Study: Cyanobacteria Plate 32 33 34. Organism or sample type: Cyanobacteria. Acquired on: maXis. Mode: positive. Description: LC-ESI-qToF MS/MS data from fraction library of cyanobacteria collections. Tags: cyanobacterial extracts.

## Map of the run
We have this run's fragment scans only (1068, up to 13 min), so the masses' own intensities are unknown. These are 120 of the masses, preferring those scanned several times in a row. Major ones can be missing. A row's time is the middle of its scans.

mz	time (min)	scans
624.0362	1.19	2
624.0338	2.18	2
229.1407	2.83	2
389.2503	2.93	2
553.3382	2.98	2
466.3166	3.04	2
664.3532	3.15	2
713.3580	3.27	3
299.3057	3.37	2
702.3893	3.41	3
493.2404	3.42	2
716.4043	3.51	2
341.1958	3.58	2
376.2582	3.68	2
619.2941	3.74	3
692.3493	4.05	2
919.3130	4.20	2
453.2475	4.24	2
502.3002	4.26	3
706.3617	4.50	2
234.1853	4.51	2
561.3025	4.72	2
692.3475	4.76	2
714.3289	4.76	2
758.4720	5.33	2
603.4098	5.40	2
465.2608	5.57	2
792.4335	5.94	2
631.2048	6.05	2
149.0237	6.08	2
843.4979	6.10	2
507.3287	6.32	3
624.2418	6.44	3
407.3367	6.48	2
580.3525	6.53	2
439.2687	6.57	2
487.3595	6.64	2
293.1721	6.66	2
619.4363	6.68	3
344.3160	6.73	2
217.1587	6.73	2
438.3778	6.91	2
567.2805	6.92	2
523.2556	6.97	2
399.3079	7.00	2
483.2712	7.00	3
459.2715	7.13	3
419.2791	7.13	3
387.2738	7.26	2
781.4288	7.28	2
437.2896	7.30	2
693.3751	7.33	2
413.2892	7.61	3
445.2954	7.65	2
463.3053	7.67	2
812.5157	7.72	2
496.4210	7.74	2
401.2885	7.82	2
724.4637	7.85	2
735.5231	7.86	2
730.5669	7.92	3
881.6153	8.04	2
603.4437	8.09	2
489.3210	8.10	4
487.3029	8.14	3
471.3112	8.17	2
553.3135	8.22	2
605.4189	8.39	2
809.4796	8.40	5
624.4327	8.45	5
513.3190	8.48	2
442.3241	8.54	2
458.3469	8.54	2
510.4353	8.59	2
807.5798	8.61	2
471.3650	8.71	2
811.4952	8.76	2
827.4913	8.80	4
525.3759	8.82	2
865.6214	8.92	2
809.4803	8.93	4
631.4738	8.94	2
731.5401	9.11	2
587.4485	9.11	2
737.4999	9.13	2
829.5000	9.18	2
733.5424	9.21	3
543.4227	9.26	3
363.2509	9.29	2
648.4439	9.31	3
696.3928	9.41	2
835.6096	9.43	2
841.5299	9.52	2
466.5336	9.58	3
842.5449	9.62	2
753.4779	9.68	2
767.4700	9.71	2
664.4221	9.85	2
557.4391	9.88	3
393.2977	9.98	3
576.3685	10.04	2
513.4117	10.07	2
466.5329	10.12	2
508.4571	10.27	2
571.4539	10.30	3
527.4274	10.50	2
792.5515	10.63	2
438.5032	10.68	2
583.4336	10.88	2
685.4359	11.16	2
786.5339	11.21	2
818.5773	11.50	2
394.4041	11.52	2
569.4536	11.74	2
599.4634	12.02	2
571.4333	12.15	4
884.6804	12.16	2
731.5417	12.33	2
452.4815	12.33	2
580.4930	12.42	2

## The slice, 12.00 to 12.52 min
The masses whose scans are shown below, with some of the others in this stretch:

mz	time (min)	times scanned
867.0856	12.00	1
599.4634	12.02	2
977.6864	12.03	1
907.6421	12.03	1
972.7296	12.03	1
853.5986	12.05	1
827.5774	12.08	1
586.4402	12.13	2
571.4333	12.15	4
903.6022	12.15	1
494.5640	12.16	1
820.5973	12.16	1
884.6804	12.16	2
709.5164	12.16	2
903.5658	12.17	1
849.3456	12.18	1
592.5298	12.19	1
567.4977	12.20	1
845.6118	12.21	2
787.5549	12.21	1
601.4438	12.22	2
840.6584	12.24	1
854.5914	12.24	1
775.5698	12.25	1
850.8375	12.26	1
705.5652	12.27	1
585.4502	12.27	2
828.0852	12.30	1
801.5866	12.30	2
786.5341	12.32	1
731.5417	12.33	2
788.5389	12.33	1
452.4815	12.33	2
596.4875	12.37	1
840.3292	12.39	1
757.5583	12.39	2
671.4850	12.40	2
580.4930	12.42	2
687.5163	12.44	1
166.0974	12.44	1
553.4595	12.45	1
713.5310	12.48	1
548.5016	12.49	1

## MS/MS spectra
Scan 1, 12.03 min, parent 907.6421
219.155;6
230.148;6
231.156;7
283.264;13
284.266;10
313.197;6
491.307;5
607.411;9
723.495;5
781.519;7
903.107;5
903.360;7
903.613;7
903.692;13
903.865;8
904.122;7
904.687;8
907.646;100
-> Tentative composition C50H92NaO12+. Another ion of the same compound would help confirm this.

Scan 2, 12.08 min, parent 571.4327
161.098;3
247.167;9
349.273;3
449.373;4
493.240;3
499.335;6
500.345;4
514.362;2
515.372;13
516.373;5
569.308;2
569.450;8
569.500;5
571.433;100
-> Tentative composition C34H60NaO5+. A better scan would help confirm this. Estimated probability 0.70.
Peaks:
m/z 571.433 precursor
m/z 515.372 C30H52NaO5+ (C4H8 lost)
m/z 514.362 C30H51NaO5+•
m/z 500.345 C29H49NaO5+•
m/z 449.373 C30H50NaO+
m/z 247.167 C14H24NaO2+

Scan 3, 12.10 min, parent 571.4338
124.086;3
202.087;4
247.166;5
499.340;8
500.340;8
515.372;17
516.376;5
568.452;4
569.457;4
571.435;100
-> Tentative composition C34H60NaO5+. Estimated probability 0.71.
Peaks:
m/z 571.435 precursor
m/z 515.372 C30H52NaO5+ (C4H8 lost)
m/z 499.340 C29H48NaO5+ (C5H12 lost)
m/z 247.166 C14H24NaO2+

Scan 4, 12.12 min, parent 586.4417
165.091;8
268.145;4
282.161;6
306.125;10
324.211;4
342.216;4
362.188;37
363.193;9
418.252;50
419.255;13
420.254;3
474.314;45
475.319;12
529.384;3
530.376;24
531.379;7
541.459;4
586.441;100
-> C36H61NO3P+; most likely C36H60NO3P as [M+H]+. No structure assigned. Estimated probability 0.81. Class: Benzene and substituted derivatives.
Peaks:
m/z 586.441 precursor
m/z 530.376 C32H53NO3P+ (C4H8 lost)
m/z 474.314 C28H45NO3P+
m/z 418.252 C24H37NO3P+
m/z 362.188 C20H29NO3P+
m/z 306.125 C16H21NO3P+
Ranked candidates for C36H60NO3P [M+H]+:
CCCCN(CCCC)P(=O)(Oc1ccc(C(C)(C)C)cc1C(C)(C)C)Oc1ccc(C(C)(C)C)cc1C(C)(C)C (in silico) (11%)
CC(C)(C)c1cc(C(C)(C)C)c(OP(N)(=O)Oc2c(C(C)(C)C)cc(C(C)(C)C)cc2C(C)(C)C)c(C(C)(C)C)c1 (in silico) (3%)
not listed (86%)

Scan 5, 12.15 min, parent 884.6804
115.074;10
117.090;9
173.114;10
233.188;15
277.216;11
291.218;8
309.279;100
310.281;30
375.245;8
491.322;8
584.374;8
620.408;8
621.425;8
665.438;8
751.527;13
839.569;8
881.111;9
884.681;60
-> C50H94NO11+; most likely C50H90O11 as [M+NH4]+. No structure assigned. A better scan would help confirm this. Estimated probability 0.75.
Peaks:
m/z 884.681 precursor
m/z 491.322 C25H47O9+
m/z 309.279 C20H37O2+
m/z 277.216 C18H29O2+
m/z 117.090 C6H13O2+
m/z 115.074 C6H11O2+
Ranked candidates for C50H90O11 [M+NH4]+:
CCCCCCCCC=CCCCCCCCC(=O)OCCOCCOCCOCCOCCOCCOCCOCCOCCOc1ccc(CCCCCCCC)cc1 (in silico) (14%)
not listed (86%)

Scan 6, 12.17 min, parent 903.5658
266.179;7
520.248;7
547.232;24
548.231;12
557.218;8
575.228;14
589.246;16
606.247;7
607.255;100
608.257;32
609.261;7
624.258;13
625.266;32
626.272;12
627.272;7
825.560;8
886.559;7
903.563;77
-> Tentative composition C55H75N4O7+. A better scan would help confirm this. Estimated probability 0.76.
Peaks:
m/z 903.563 precursor
m/z 625.266 C35H37N4O7+
m/z 624.258 C35H36N4O7+•
m/z 607.255 C35H35N4O6+
m/z 606.247 C37H36NO7+
m/z 589.246 C35H33N4O5+
m/z 575.228 C34H31N4O5+
m/z 548.231 C34H32N2O5+•
m/z 547.232 C33H31N4O4+
m/z 520.248 C34H34NO4+
Ranked candidates for C55H74N4O7 [M+H]+:
C=Cc1c(C)c2cc3nc(c4c5nc(cc6[nH]c(cc1[nH]2)c(C)c6CC)C(C)=C5C(=O)OC4(O)C(=O)OC)C(CCC(=O)OCC=C(C)CCCC(C)CCCC(C)CCCC(C)C)C3C (16%)
not listed (84%)

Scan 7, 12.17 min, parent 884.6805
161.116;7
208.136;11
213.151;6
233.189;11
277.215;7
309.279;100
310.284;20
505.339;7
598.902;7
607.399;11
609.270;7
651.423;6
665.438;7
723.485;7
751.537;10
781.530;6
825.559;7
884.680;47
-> C50H94NO11+; most likely C50H90O11 as [M+NH4]+. No structure assigned. A better scan would help confirm this. Estimated probability 0.75.
Peaks:
m/z 884.680 precursor
m/z 505.339 C26H49O9+
m/z 309.279 C20H37O2+
m/z 277.215 C18H29O2+
m/z 233.189 C16H25O+
m/z 161.116 C8H17O3+
Ranked candidates for C50H90O11 [M+NH4]+:
CCCCCCCCC=CCCCCCCCC(=O)OCCOCCOCCOCCOCCOCCOCCOCCOCCOc1ccc(CCCCCCCC)cc1 (in silico) (14%)
not listed (86%)

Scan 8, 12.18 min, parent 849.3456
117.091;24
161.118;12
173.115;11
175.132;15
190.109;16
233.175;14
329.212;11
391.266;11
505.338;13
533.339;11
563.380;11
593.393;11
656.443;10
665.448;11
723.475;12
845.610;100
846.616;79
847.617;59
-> Low-mass fragments fit 161.118 C8H17O3+.

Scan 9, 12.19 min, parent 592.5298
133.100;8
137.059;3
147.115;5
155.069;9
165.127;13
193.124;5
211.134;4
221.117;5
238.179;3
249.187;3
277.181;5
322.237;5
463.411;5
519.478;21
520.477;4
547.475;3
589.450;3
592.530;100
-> Tentative composition C37H70NO4+. Estimated probability 0.57.
Peaks:
m/z 592.530 precursor
m/z 547.475 C35H63O4+ (C2H7N lost)
m/z 519.478 C34H63O3+ (C3H7NO lost)
m/z 463.411 C30H55O3+
m/z 322.237 C19H32NO3+
m/z 277.181 C17H25O3+
m/z 238.179 C14H24NO2+
m/z 221.117 C13H17O3+
m/z 211.134 C15H17N+•
m/z 165.127 C11H17O+
m/z 155.069 C8H11O3+
m/z 137.059 C8H9O2+
m/z 133.100 C10H13+

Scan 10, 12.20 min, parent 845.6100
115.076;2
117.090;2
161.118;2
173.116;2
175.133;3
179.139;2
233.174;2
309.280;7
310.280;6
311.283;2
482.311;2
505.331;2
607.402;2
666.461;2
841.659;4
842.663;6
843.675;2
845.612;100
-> Tentative composition C48H86NaO10+. Another ion of the same compound would help confirm this.

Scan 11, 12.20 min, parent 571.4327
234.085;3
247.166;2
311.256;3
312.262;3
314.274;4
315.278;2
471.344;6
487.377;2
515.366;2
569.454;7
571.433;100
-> Tentative composition C34H60NaO5+. A better scan would help confirm this.

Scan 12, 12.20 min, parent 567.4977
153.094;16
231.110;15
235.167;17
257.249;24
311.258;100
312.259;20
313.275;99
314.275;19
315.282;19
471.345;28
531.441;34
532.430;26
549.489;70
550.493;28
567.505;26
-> Tentative composition C35H67O5+. This spectrum alone may not be enough to confirm it. Estimated probability 0.53.
Peaks:
m/z 549.489 C35H65O4+ (H2O lost)
m/z 313.275 C19H37O3+
m/z 311.258 C19H35O3+
m/z 257.249 C16H33O2+

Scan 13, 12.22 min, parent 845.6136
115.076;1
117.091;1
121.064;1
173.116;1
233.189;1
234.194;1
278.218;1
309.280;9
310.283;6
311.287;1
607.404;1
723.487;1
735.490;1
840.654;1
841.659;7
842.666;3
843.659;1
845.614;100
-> Tentative composition C48H86NaO10+. Another ion of the same compound would help confirm this.

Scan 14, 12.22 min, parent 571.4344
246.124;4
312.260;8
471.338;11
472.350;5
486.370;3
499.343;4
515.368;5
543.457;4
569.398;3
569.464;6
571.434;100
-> Tentative composition C34H60NaO5+. A better scan would help confirm this.

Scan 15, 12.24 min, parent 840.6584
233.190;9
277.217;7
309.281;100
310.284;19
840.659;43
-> C48H90NO10+; most likely C48H86O10 as [M+NH4]+. No structure assigned. Estimated probability 0.76.
Peaks:
m/z 840.659 precursor
m/z 309.281 C20H37O2+
m/z 277.217 C18H29O2+
m/z 233.190 C16H25O+
Ranked candidates for C48H86O10 [M+NH4]+:
CCCCCCCCC=CCCCCCCCC(=O)OCCOCCOCCOCCOCCOCCOCCOCCOc1ccc(CCCCCCCC)cc1 (in silico) (22%)
not listed (78%)

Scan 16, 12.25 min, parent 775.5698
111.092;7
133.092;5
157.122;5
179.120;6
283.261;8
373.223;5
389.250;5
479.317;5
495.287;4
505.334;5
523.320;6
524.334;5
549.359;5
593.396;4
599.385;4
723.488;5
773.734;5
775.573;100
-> Tentative composition C44H80NaO9+. Another ion of the same compound would help confirm this.

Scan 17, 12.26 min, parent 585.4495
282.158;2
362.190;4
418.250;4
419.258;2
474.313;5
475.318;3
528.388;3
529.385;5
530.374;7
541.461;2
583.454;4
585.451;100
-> Tentative composition C35H62NaO5+. Another ion of the same compound would help confirm this.

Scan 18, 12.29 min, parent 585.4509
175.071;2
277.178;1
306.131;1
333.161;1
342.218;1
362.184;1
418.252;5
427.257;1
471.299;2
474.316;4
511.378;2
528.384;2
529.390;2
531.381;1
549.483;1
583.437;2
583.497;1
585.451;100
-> Tentative composition C35H62NaO5+. Another ion of the same compound would help confirm this.

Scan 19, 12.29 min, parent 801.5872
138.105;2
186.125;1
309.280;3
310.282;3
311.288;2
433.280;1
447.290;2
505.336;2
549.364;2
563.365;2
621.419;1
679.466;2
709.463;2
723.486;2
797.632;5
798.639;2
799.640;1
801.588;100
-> Tentative composition C46H82NaO9+. Another ion of the same compound would help confirm this.

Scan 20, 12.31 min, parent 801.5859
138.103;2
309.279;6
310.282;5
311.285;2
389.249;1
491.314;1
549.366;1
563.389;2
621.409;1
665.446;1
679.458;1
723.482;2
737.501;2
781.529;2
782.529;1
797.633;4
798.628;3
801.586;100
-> Tentative composition C46H82NaO9+. Another ion of the same compound would help confirm this.

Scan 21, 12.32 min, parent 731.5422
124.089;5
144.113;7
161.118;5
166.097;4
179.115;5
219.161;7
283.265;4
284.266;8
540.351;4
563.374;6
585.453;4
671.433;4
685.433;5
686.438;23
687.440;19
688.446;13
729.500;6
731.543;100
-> Tentative composition C42H76NaO8+. A better scan would help confirm this.

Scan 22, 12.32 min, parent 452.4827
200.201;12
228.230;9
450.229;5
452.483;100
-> Composition C30H62NO+; not identified further. A better scan would help confirm this.

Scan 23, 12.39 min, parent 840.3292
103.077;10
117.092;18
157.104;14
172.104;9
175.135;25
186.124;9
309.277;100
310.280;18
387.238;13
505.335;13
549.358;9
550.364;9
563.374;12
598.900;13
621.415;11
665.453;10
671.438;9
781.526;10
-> Tentative composition C39H54NO19+. Estimated probability 0.57.
Peaks:
m/z 549.358 C35H49O5+
m/z 387.238 C20H35O7+
m/z 309.277 C20H37O2+
m/z 175.135 C12H17N+•
m/z 117.092 C6H13O2+

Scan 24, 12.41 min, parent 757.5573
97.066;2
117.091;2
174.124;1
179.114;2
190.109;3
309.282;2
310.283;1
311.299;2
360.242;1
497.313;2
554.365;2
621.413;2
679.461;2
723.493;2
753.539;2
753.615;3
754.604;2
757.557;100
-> Tentative composition C44H78NaO8+. Another ion of the same compound would help confirm this.

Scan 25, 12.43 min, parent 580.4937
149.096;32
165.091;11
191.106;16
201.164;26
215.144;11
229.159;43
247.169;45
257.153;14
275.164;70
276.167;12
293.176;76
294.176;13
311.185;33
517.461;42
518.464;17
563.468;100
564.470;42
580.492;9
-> C35H66NO5+; most likely C35H62O5 as [M+NH4]+. No structure assigned. Estimated probability 0.84.
Peaks:
m/z 580.492 precursor
m/z 563.468 C35H63O5+ (NH3 lost)
m/z 517.461 C34H61O3+ (CH5NO2 lost)
m/z 311.185 C17H27O5+
m/z 293.176 C17H25O4+
m/z 275.164 C17H23O3+
m/z 257.153 C17H21O2+
m/z 247.169 C16H23O2+
m/z 229.159 C16H21O+
m/z 215.144 C15H19O+
m/z 201.164 C15H21+
m/z 191.106 C12H15O2+
m/z 165.091 C10H13O2+
m/z 149.096 C10H13O+

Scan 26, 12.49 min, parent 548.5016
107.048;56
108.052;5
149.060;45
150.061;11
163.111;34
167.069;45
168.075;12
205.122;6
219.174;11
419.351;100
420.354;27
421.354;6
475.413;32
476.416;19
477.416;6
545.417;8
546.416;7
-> [M+NH4]+ of C35H62O3; probably Irganox 1076, CCCCCCCCCCCCCCCCCCOC(=O)CCc1cc(C(C)(C)C)c(O)c(C(C)(C)C)c1 or a near isomer. Estimated probability 0.70. Class: Fatty Acyls.
Peaks:
m/z 475.413 C31H55O3+ (C4H11N lost)
m/z 419.351 C27H47O3+
m/z 219.174 C15H23O+
m/z 205.122 C13H17O2+
m/z 163.111 C11H15O+
m/z 149.060 C9H9O2+
m/z 107.048 C7H7O+

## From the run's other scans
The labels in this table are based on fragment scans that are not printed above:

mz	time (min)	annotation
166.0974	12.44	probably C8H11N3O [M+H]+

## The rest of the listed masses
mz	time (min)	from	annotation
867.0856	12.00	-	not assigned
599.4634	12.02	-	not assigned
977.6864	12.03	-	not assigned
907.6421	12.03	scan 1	tentatively C50H92NaO12+
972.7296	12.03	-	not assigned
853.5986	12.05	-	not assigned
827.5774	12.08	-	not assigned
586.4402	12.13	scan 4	probably C36H60NO3P [M+H]+
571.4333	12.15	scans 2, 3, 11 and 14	tentatively C34H60NaO5+
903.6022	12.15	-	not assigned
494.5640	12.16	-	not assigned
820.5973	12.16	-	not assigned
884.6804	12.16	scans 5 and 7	probably C50H90O11 [M+NH4]+
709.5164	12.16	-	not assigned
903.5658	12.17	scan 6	tentatively C55H75N4O7+
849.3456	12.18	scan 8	not assigned
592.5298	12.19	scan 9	tentatively C37H70NO4+
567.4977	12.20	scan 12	tentatively C35H67O5+
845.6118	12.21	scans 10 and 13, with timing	probably [M+Na]+ of the molecule that gives 840.6584 (C48H86O10)
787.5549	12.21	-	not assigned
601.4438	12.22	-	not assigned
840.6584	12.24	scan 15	probably C48H86O10 [M+NH4]+
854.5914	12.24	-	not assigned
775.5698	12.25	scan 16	tentatively C44H80NaO9+
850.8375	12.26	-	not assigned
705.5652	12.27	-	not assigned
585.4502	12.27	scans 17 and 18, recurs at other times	tentatively C35H62NaO5+ (perhaps background, or a peak's tail)
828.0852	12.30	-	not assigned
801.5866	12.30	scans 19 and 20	tentatively C46H82NaO9+
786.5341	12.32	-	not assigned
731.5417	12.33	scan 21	tentatively C42H76NaO8+
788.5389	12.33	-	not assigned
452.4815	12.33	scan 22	probably C30H62NO+
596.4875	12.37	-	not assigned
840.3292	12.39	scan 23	tentatively C39H54NO19+
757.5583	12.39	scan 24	tentatively C44H78NaO8+
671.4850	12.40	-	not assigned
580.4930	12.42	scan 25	probably C35H62O5 [M+NH4]+
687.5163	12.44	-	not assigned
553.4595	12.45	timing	probably [M+Na]+ of the molecule that gives 548.5016 (likely Irganox 1076 or an isomer), usually a lab contaminant
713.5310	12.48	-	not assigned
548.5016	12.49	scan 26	likely Irganox 1076 or an isomer, C35H62O3 [M+NH4]+, usually a lab contaminant

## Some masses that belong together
- At 12.24 min, 2 masses probably come from one molecule, C48H86O10: 840.6584 [M+NH4]+ and 845.6118 [M+Na]+.
- At 12.49 min, 2 masses probably come from one molecule, likely Irganox 1076 or an isomer (C35H62O3), usually a lab contaminant: 548.5016 [M+NH4]+ and 553.4595 [M+Na]+.